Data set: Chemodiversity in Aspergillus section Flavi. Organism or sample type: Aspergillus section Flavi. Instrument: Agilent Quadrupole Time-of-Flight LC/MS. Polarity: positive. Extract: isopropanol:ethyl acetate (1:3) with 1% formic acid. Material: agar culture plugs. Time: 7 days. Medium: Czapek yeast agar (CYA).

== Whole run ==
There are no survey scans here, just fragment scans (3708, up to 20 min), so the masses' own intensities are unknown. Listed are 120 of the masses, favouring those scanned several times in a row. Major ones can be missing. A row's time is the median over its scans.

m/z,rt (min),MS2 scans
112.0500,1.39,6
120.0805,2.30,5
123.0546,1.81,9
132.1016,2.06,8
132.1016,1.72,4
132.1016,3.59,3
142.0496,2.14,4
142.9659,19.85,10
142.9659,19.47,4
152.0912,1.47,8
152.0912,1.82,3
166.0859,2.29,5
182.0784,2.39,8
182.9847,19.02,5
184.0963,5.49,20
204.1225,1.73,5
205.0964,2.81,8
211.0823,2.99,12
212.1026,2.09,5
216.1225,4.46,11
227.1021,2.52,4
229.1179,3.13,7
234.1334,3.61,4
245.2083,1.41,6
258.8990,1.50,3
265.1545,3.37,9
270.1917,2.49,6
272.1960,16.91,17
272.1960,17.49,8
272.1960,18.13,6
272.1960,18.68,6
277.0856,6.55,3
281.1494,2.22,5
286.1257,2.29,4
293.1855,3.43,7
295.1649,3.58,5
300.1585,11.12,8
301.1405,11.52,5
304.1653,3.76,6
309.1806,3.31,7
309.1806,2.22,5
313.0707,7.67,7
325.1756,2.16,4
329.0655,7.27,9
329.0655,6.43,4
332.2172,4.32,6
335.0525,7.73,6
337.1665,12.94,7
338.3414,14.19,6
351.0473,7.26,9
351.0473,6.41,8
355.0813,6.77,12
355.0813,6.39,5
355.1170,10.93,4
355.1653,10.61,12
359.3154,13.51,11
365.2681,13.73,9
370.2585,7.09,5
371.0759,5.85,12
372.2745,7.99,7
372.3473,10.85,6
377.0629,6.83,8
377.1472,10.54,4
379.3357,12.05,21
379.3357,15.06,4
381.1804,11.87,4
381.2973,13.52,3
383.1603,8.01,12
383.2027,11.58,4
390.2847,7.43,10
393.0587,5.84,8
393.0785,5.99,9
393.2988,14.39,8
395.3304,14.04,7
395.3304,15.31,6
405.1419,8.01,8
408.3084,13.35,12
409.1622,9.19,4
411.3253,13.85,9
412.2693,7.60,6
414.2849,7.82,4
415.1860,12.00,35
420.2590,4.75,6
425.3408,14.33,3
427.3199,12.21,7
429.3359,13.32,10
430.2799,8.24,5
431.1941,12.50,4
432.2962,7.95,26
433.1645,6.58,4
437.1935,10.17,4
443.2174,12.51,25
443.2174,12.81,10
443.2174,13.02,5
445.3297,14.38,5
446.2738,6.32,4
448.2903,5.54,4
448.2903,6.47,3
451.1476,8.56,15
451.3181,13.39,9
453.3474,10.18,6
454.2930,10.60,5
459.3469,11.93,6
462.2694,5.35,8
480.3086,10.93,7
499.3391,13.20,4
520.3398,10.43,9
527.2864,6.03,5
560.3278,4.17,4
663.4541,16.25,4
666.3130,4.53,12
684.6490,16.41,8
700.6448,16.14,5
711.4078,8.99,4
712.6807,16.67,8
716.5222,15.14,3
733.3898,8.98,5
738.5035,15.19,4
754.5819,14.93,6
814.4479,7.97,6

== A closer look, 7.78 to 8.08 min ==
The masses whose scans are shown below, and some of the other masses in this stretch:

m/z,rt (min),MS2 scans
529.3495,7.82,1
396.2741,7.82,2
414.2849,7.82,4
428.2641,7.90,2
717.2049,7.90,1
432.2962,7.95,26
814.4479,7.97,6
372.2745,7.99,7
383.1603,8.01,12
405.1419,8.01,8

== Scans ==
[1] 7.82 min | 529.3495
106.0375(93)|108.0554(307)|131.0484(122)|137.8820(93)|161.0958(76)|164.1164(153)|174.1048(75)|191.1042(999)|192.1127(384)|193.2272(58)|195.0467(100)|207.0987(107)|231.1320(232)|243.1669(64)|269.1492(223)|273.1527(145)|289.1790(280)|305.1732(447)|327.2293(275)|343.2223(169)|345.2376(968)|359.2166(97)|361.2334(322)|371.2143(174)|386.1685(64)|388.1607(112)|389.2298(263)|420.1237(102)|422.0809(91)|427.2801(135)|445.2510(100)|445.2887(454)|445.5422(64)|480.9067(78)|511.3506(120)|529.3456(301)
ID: Ion formula probably C30H50NaO6+. Confidence 0.57.
Peaks:
- 131.0484 = C9H7O+
- 161.0958 = C11H13O+
- 191.1042 = C10H16NaO2+
- 207.0987 = C10H16NaO3+
- 269.1492 = C16H22NaO2+
- 289.1790 = C18H25O3+
- 343.2223 = C20H32NaO3+
- 345.2376 = C20H34NaO3+
- 359.2166 = C20H32NaO4+
- 361.2334 = C20H34NaO4+
- 427.2801 = C25H40NaO4+
- 445.2887 = C25H42NaO5+ (C5H8O lost)
- 529.3456 = C30H50NaO6+ precursor

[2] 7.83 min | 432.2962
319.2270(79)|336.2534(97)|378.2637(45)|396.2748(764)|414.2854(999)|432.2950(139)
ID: Likely formula C22H41NO7 ([M+H]+, ion C22H42NO7+). Confidence 0.73.
Possible structures for C22H41NO7 [M+H]+ (probability):
- 4-acetyloxy-2-amino-3,5,14-trihydroxyicos-6-enoic acid, CCCCCCC(O)CCCCCCC=CC(O)C(OC(C)=O)C(O)C(N)C(=O)O, p=0.06
- Sphingofungin C, CCCCCCC(O)CCCCCCC=CC(OC(C)=O)C(O)C(O)C(N)C(=O)O, p=0.04
- not listed, p=0.90
Peaks:
- 319.2270 = C20H31O3+
- 336.2534 = C20H34NO3+
- 378.2637 = C22H36NO4+ (3 H2O lost)
- 396.2748 = C22H38NO5+ (2 H2O lost)
- 414.2854 = C22H40NO6+ (H2O lost)
- 432.2950 = C22H42NO7+ precursor

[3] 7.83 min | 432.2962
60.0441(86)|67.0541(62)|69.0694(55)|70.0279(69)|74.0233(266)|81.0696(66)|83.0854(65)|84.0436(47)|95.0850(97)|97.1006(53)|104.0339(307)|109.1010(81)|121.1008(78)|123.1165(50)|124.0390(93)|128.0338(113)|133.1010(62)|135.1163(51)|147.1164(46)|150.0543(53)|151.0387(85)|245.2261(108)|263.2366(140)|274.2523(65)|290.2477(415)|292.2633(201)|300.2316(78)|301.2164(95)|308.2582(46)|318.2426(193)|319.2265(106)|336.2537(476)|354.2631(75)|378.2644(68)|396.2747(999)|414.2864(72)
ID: Tentatively 4-acetyloxy-2-amino-3,5,14-trihydroxyicos-6-enoic acid, CCCCCCC(O)CCCCCCC=CC(O)C(OC(C)=O)C(O)C(N)C(=O)O or a related isomer (C22H41NO7, [M+H]+). Confidence 0.67.
Peaks:
- 60.0441 = C2H6NO+
- 67.0541 = C5H7+
- 69.0694 = C5H9+
- 70.0279 = C3H4NO+
- 74.0233 = C2H4NO2+
- 81.0696 = C6H9+
- 83.0854 = C6H11+
- 84.0436 = C4H6NO+
- 95.0850 = C7H11+
- 97.1006 = C7H13+
- 104.0339 = C3H6NO3+
- 109.1010 = C8H13+
- 121.1008 = C9H13+
- 123.1165 = C9H15+
- 124.0390 = C6H6NO2+
- 128.0338 = C5H6NO3+
- 133.1010 = C10H13+
- 135.1163 = C10H15+
- 147.1164 = C11H15+
- 150.0543 = C8H8NO2+
- 151.0387 = C8H7O3+
- 263.2366 = C18H31O+
- 274.2523 = C19H32N+
- 290.2477 = C19H32NO+
- 292.2633 = C19H34NO+
- 300.2316 = C20H30NO+
- 301.2164 = C20H29O2+
- 308.2582 = C19H34NO2+
- 318.2426 = C20H32NO2+
- 319.2265 = C20H31O3+
- 336.2537 = C20H34NO3+
- 354.2631 = C20H36NO4+ (C2H6O3 lost)
- 378.2644 = C22H36NO4+ (3 H2O lost)
- 396.2747 = C22H38NO5+ (2 H2O lost)
- 414.2864 = C22H40NO6+ (H2O lost)

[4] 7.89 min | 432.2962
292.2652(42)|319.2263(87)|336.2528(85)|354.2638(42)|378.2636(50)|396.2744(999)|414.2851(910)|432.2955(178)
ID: Likely formula C22H41NO7 ([M+H]+, ion C22H42NO7+). Confidence 0.73.
Possible structures for C22H41NO7 [M+H]+ (probability):
- 4-acetyloxy-2-amino-3,5,14-trihydroxyicos-6-enoic acid, CCCCCCC(O)CCCCCCC=CC(O)C(OC(C)=O)C(O)C(N)C(=O)O, p=0.06
- Sphingofungin C, CCCCCCC(O)CCCCCCC=CC(OC(C)=O)C(O)C(O)C(N)C(=O)O, p=0.04
- not listed, p=0.90
Peaks:
- 319.2263 = C20H31O3+
- 336.2528 = C20H34NO3+
- 354.2638 = C20H36NO4+ (C2H6O3 lost)
- 378.2636 = C22H36NO4+ (3 H2O lost)
- 396.2744 = C22H38NO5+ (2 H2O lost)
- 414.2851 = C22H40NO6+ (H2O lost)
- 432.2955 = C22H42NO7+ precursor

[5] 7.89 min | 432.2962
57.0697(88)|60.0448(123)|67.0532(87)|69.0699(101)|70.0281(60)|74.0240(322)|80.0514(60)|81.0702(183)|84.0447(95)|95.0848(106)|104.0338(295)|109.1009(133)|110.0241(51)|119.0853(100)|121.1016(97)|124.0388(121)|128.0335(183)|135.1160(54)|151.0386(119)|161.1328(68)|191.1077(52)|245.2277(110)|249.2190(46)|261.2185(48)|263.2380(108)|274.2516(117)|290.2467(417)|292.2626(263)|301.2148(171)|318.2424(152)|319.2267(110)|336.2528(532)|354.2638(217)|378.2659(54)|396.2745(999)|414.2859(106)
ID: Tentatively 4-acetyloxy-2-amino-3,5,14-trihydroxyicos-6-enoic acid, CCCCCCC(O)CCCCCCC=CC(O)C(OC(C)=O)C(O)C(N)C(=O)O or a related isomer (C22H41NO7, [M+H]+). Confidence 0.67.
Peaks:
- 57.0697 = C4H9+
- 60.0448 = C2H6NO+
- 67.0532 = C5H7+
- 69.0699 = C5H9+
- 70.0281 = C3H4NO+
- 74.0240 = C2H4NO2+
- 81.0702 = C6H9+
- 84.0447 = C4H6NO+
- 95.0848 = C7H11+
- 104.0338 = C3H6NO3+
- 109.1009 = C8H13+
- 110.0241 = C5H4NO2+
- 119.0853 = C9H11+
- 121.1016 = C9H13+
- 124.0388 = C6H6NO2+
- 128.0335 = C5H6NO3+
- 135.1160 = C10H15+
- 151.0386 = C8H7O3+
- 161.1328 = C12H17+
- 263.2380 = C18H31O+
- 274.2516 = C19H32N+
- 290.2467 = C19H32NO+
- 292.2626 = C19H34NO+
- 301.2148 = C20H29O2+
- 318.2424 = C20H32NO2+
- 319.2267 = C20H31O3+
- 336.2528 = C20H34NO3+
- 354.2638 = C20H36NO4+ (C2H6O3 lost)
- 396.2745 = C22H38NO5+ (2 H2O lost)
- 414.2859 = C22H40NO6+ (H2O lost)

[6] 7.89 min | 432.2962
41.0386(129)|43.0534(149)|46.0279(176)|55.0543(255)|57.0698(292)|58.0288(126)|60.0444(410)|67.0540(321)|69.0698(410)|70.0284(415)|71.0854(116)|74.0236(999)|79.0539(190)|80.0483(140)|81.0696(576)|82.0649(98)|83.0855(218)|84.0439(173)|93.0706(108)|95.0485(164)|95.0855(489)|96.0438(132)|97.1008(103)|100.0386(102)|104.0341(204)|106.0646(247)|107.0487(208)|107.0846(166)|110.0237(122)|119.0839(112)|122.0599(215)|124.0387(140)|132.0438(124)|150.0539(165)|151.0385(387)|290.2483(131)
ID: The ion is C22H42NO7+. Confidence 0.99.
Peaks:
- 41.0386 = C3H5+
- 43.0534 = C3H7+
- 46.0279 = CH4NO+
- 55.0543 = C4H7+
- 57.0698 = C4H9+
- 58.0288 = C2H4NO+
- 60.0444 = C2H6NO+
- 67.0540 = C5H7+
- 69.0698 = C5H9+
- 70.0284 = C3H4NO+
- 71.0854 = C5H11+
- 74.0236 = C2H4NO2+
- 79.0539 = C6H7+
- 80.0483 = C5H6N+
- 81.0696 = C6H9+
- 82.0649 = C5H8N+
- 83.0855 = C6H11+
- 84.0439 = C4H6NO+
- 93.0706 = C7H9+
- 95.0485 = C6H7O+
- 95.0855 = C7H11+
- 96.0438 = C5H6NO+
- 97.1008 = C7H13+
- 100.0386 = C4H6NO2+
- 104.0341 = C3H6NO3+
- 106.0646 = C7H8N+
- 107.0487 = C7H7O+
- 107.0846 = C8H11+
- 110.0237 = C5H4NO2+
- 122.0599 = C7H8NO+
- 124.0387 = C6H6NO2+
- 132.0438 = C8H6NO+
- 150.0539 = C8H8NO2+
- 151.0385 = C8H7O3+
- 290.2483 = C19H32NO+

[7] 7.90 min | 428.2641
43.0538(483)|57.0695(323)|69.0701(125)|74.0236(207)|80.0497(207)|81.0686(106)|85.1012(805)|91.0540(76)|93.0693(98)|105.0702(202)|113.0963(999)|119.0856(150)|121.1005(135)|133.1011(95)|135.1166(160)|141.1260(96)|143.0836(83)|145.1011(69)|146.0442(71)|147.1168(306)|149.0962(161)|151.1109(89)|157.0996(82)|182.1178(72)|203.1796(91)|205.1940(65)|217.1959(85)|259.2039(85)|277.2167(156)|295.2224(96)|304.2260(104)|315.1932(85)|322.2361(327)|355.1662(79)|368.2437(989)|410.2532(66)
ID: Ion formula probably C22H38NO7+. Confidence 0.53.
Peaks:
- 43.0538 = C3H7+
- 57.0695 = C4H9+
- 69.0701 = C5H9+
- 74.0236 = C2H4NO2+
- 80.0497 = C5H6N+
- 85.1012 = C6H13+
- 91.0540 = C7H7+
- 93.0693 = C7H9+
- 105.0702 = C8H9+
- 113.0963 = C7H13O+
- 119.0856 = C9H11+
- 121.1005 = C9H13+
- 133.1011 = C10H13+
- 135.1166 = C10H15+
- 141.1260 = C9H17O+
- 145.1011 = C11H13+
- 146.0442 = C5H8NO4+
- 147.1168 = C11H15+
- 149.0962 = C10H13O+
- 151.1109 = C10H15O+
- 182.1178 = C10H16NO2+
- 203.1796 = C15H23+
- 205.1940 = C15H25+
- 217.1959 = C16H25+
- 259.2039 = C18H27O+
- 277.2167 = C18H29O2+
- 304.2260 = C19H30NO2+
- 315.1932 = C20H27O3+
- 322.2361 = C19H32NO3+
- 368.2437 = C20H34NO5+ (C2H4O2 lost)
- 410.2532 = C22H36NO6+ (H2O lost)

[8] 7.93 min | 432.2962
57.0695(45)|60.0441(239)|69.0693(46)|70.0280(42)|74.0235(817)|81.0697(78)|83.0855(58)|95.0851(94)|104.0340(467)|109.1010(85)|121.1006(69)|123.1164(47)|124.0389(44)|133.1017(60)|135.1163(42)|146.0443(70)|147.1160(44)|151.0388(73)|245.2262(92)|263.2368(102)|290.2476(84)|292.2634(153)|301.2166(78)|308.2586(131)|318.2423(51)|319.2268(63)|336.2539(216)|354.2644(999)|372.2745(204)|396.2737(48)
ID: Likely formula C22H41NO7 ([M+H]+, ion C22H42NO7+). Confidence 0.93.
Possible structures for C22H41NO7 [M+H]+ (probability):
- Sphingofungin C, CCCCCCC(O)CCCCCCC=CC(OC(C)=O)C(O)C(O)C(N)C(=O)O, p=0.21
- 4-acetyloxy-2-amino-3,5,14-trihydroxyicos-6-enoic acid, CCCCCCC(O)CCCCCCC=CC(O)C(OC(C)=O)C(O)C(N)C(=O)O, p=0.04
- not listed, p=0.75
Peaks:
- 57.0695 = C4H9+
- 60.0441 = C2H6NO+
- 69.0693 = C5H9+
- 70.0280 = C3H4NO+
- 74.0235 = C2H4NO2+
- 81.0697 = C6H9+
- 83.0855 = C6H11+
- 95.0851 = C7H11+
- 104.0340 = C3H6NO3+
- 109.1010 = C8H13+
- 121.1006 = C9H13+
- 123.1164 = C9H15+
- 124.0389 = C6H6NO2+
- 133.1017 = C10H13+
- 135.1163 = C10H15+
- 146.0443 = C5H8NO4+
- 147.1160 = C11H15+
- 151.0388 = C8H7O3+
- 263.2368 = C18H31O+
- 290.2476 = C19H32NO+
- 292.2634 = C19H34NO+
- 301.2166 = C20H29O2+
- 308.2586 = C19H34NO2+
- 318.2423 = C20H32NO2+
- 319.2268 = C20H31O3+
- 336.2539 = C20H34NO3+
- 354.2644 = C20H36NO4+ (C2H6O3 lost)
- 372.2745 = C20H38NO5+ (C2H4O2 lost)
- 396.2737 = C22H38NO5+ (2 H2O lost)

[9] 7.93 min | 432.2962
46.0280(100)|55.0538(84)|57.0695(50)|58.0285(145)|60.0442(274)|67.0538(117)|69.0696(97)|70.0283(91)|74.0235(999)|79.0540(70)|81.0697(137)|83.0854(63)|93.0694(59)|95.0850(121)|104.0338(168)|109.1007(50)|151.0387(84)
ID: The ion is C22H42NO7+. Confidence 0.99.
Peaks:
- 46.0280 = CH4NO+
- 55.0538 = C4H7+
- 57.0695 = C4H9+
- 58.0285 = C2H4NO+
- 60.0442 = C2H6NO+
- 67.0538 = C5H7+
- 69.0696 = C5H9+
- 70.0283 = C3H4NO+
- 74.0235 = C2H4NO2+
- 79.0540 = C6H7+
- 81.0697 = C6H9+
- 83.0854 = C6H11+
- 93.0694 = C7H9+
- 95.0850 = C7H11+
- 104.0338 = C3H6NO3+
- 109.1007 = C8H13+
- 151.0387 = C8H7O3+

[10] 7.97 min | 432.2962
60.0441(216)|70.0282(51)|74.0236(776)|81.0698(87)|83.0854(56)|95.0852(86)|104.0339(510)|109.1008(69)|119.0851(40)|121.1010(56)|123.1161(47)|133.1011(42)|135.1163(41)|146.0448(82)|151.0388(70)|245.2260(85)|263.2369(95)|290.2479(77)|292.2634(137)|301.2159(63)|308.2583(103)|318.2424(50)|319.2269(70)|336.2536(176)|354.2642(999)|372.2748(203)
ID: Likely formula C22H41NO7 ([M+H]+, ion C22H42NO7+). Confidence 0.93.
Possible structures for C22H41NO7 [M+H]+ (probability):
- Sphingofungin C, CCCCCCC(O)CCCCCCC=CC(OC(C)=O)C(O)C(O)C(N)C(=O)O, p=0.21
- 4-acetyloxy-2-amino-3,5,14-trihydroxyicos-6-enoic acid, CCCCCCC(O)CCCCCCC=CC(O)C(OC(C)=O)C(O)C(N)C(=O)O, p=0.04
- not listed, p=0.75
Peaks:
- 60.0441 = C2H6NO+
- 70.0282 = C3H4NO+
- 74.0236 = C2H4NO2+
- 81.0698 = C6H9+
- 83.0854 = C6H11+
- 95.0852 = C7H11+
- 104.0339 = C3H6NO3+
- 109.1008 = C8H13+
- 119.0851 = C9H11+
- 121.1010 = C9H13+
- 123.1161 = C9H15+
- 133.1011 = C10H13+
- 135.1163 = C10H15+
- 146.0448 = C5H8NO4+
- 151.0388 = C8H7O3+
- 263.2369 = C18H31O+
- 290.2479 = C19H32NO+
- 292.2634 = C19H34NO+
- 301.2159 = C20H29O2+
- 308.2583 = C19H34NO2+
- 318.2424 = C20H32NO2+
- 319.2269 = C20H31O3+
- 336.2536 = C20H34NO3+
- 354.2642 = C20H36NO4+ (C2H6O3 lost)
- 372.2748 = C20H38NO5+ (C2H4O2 lost)

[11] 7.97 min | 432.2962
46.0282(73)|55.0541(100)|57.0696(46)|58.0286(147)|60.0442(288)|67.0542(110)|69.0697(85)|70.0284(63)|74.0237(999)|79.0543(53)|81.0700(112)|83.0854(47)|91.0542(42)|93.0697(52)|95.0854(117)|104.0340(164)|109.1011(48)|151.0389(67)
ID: The ion is C22H42NO7+. Confidence 0.99.
Peaks:
- 46.0282 = CH4NO+
- 55.0541 = C4H7+
- 57.0696 = C4H9+
- 58.0286 = C2H4NO+
- 60.0442 = C2H6NO+
- 67.0542 = C5H7+
- 69.0697 = C5H9+
- 70.0284 = C3H4NO+
- 74.0237 = C2H4NO2+
- 79.0543 = C6H7+
- 81.0700 = C6H9+
- 83.0854 = C6H11+
- 91.0542 = C7H7+
- 93.0697 = C7H9+
- 95.0854 = C7H11+
- 104.0340 = C3H6NO3+
- 109.1011 = C8H13+
- 151.0389 = C8H7O3+

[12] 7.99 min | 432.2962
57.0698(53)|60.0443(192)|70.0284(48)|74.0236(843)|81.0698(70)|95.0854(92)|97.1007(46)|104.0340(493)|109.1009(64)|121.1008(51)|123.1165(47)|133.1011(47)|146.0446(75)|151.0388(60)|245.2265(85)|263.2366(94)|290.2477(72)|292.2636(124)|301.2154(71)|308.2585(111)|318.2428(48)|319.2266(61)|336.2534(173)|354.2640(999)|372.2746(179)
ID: Likely formula C22H41NO7 ([M+H]+, ion C22H42NO7+). Confidence 0.93.
Possible structures for C22H41NO7 [M+H]+ (probability):
- Sphingofungin C, CCCCCCC(O)CCCCCCC=CC(OC(C)=O)C(O)C(O)C(N)C(=O)O, p=0.21
- 4-acetyloxy-2-amino-3,5,14-trihydroxyicos-6-enoic acid, CCCCCCC(O)CCCCCCC=CC(O)C(OC(C)=O)C(O)C(N)C(=O)O, p=0.04
- not listed, p=0.75
Peaks:
- 57.0698 = C4H9+
- 60.0443 = C2H6NO+
- 70.0284 = C3H4NO+
- 74.0236 = C2H4NO2+
- 81.0698 = C6H9+
- 95.0854 = C7H11+
- 97.1007 = C7H13+
- 104.0340 = C3H6NO3+
- 109.1009 = C8H13+
- 121.1008 = C9H13+
- 123.1165 = C9H15+
- 133.1011 = C10H13+
- 146.0446 = C5H8NO4+
- 151.0388 = C8H7O3+
- 263.2366 = C18H31O+
- 290.2477 = C19H32NO+
- 292.2636 = C19H34NO+
- 301.2154 = C20H29O2+
- 308.2585 = C19H34NO2+
- 318.2428 = C20H32NO2+
- 319.2266 = C20H31O3+
- 336.2534 = C20H34NO3+
- 354.2640 = C20H36NO4+ (C2H6O3 lost)
- 372.2746 = C20H38NO5+ (C2H4O2 lost)

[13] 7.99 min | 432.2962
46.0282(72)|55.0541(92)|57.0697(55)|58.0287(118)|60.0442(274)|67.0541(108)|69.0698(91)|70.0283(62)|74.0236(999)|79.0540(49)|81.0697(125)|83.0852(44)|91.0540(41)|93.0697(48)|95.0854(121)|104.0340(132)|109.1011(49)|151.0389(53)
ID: The ion is C22H42NO7+. Confidence 0.99.
Peaks:
- 46.0282 = CH4NO+
- 55.0541 = C4H7+
- 57.0697 = C4H9+
- 58.0287 = C2H4NO+
- 60.0442 = C2H6NO+
- 67.0541 = C5H7+
- 69.0698 = C5H9+
- 70.0283 = C3H4NO+
- 74.0236 = C2H4NO2+
- 79.0540 = C6H7+
- 81.0697 = C6H9+
- 83.0852 = C6H11+
- 91.0540 = C7H7+
- 93.0697 = C7H9+
- 95.0854 = C7H11+
- 104.0340 = C3H6NO3+
- 109.1011 = C8H13+
- 151.0389 = C8H7O3+

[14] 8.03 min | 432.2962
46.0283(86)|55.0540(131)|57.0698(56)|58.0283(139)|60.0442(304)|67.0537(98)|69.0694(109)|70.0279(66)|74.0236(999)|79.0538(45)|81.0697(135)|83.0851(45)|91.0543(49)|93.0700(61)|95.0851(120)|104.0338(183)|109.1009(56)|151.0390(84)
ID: The ion is C22H42NO7+. Confidence 0.99.
Peaks:
- 46.0283 = CH4NO+
- 55.0540 = C4H7+
- 57.0698 = C4H9+
- 58.0283 = C2H4NO+
- 60.0442 = C2H6NO+
- 67.0537 = C5H7+
- 69.0694 = C5H9+
- 70.0279 = C3H4NO+
- 74.0236 = C2H4NO2+
- 79.0538 = C6H7+
- 81.0697 = C6H9+
- 83.0851 = C6H11+
- 91.0543 = C7H7+
- 93.0700 = C7H9+
- 95.0851 = C7H11+
- 104.0338 = C3H6NO3+
- 109.1009 = C8H13+
- 151.0390 = C8H7O3+

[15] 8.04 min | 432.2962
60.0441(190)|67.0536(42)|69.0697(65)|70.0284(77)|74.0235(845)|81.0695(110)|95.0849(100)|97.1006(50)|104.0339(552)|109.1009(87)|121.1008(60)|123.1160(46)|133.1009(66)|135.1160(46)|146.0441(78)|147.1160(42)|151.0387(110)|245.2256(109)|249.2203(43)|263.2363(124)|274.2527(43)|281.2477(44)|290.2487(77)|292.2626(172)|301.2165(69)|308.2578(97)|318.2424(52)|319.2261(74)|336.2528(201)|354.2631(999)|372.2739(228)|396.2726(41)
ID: Likely formula C22H41NO7 ([M+H]+, ion C22H42NO7+). Confidence 0.93.
Possible structures for C22H41NO7 [M+H]+ (probability):
- Sphingofungin C, CCCCCCC(O)CCCCCCC=CC(OC(C)=O)C(O)C(O)C(N)C(=O)O, p=0.21
- 4-acetyloxy-2-amino-3,5,14-trihydroxyicos-6-enoic acid, CCCCCCC(O)CCCCCCC=CC(O)C(OC(C)=O)C(O)C(N)C(=O)O, p=0.04
- not listed, p=0.75
Peaks:
- 60.0441 = C2H6NO+
- 67.0536 = C5H7+
- 69.0697 = C5H9+
- 70.0284 = C3H4NO+
- 74.0235 = C2H4NO2+
- 81.0695 = C6H9+
- 95.0849 = C7H11+
- 97.1006 = C7H13+
- 104.0339 = C3H6NO3+
- 109.1009 = C8H13+
- 121.1008 = C9H13+
- 123.1160 = C9H15+
- 133.1009 = C10H13+
- 135.1160 = C10H15+
- 146.0441 = C5H8NO4+
- 147.1160 = C11H15+
- 151.0387 = C8H7O3+
- 249.2203 = C17H29O+
- 263.2363 = C18H31O+
- 274.2527 = C19H32N+
- 281.2477 = C18H33O2+
- 290.2487 = C19H32NO+
- 292.2626 = C19H34NO+
- 301.2165 = C20H29O2+
- 308.2578 = C19H34NO2+
- 318.2424 = C20H32NO2+
- 319.2261 = C20H31O3+
- 336.2528 = C20H34NO3+
- 354.2631 = C20H36NO4+ (C2H6O3 lost)
- 372.2739 = C20H38NO5+ (C2H4O2 lost)
- 396.2726 = C22H38NO5+ (2 H2O lost)

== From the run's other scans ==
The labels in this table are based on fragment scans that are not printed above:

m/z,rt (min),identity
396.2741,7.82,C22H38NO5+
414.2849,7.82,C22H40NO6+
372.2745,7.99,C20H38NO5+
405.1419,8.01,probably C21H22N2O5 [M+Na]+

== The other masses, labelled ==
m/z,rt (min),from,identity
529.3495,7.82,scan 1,tentatively C30H50NaO6+
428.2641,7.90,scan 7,tentatively C22H38NO7+
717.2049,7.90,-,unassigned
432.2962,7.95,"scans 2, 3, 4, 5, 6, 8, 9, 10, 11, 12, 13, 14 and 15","tentatively 4-acetyloxy-2-amino-3,5,14-trihydroxyicos-6-enoic acid or an isomer, C22H41NO7 [M+H]+"
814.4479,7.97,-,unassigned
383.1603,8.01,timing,probably [M+H]+ of the molecule that gives 405.1419 (C21H22N2O5)

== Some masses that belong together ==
- At 8.01 min, 2 masses probably come from one molecule, C21H22N2O5: 405.1419 [M+Na]+ and 383.1603 [M+H]+.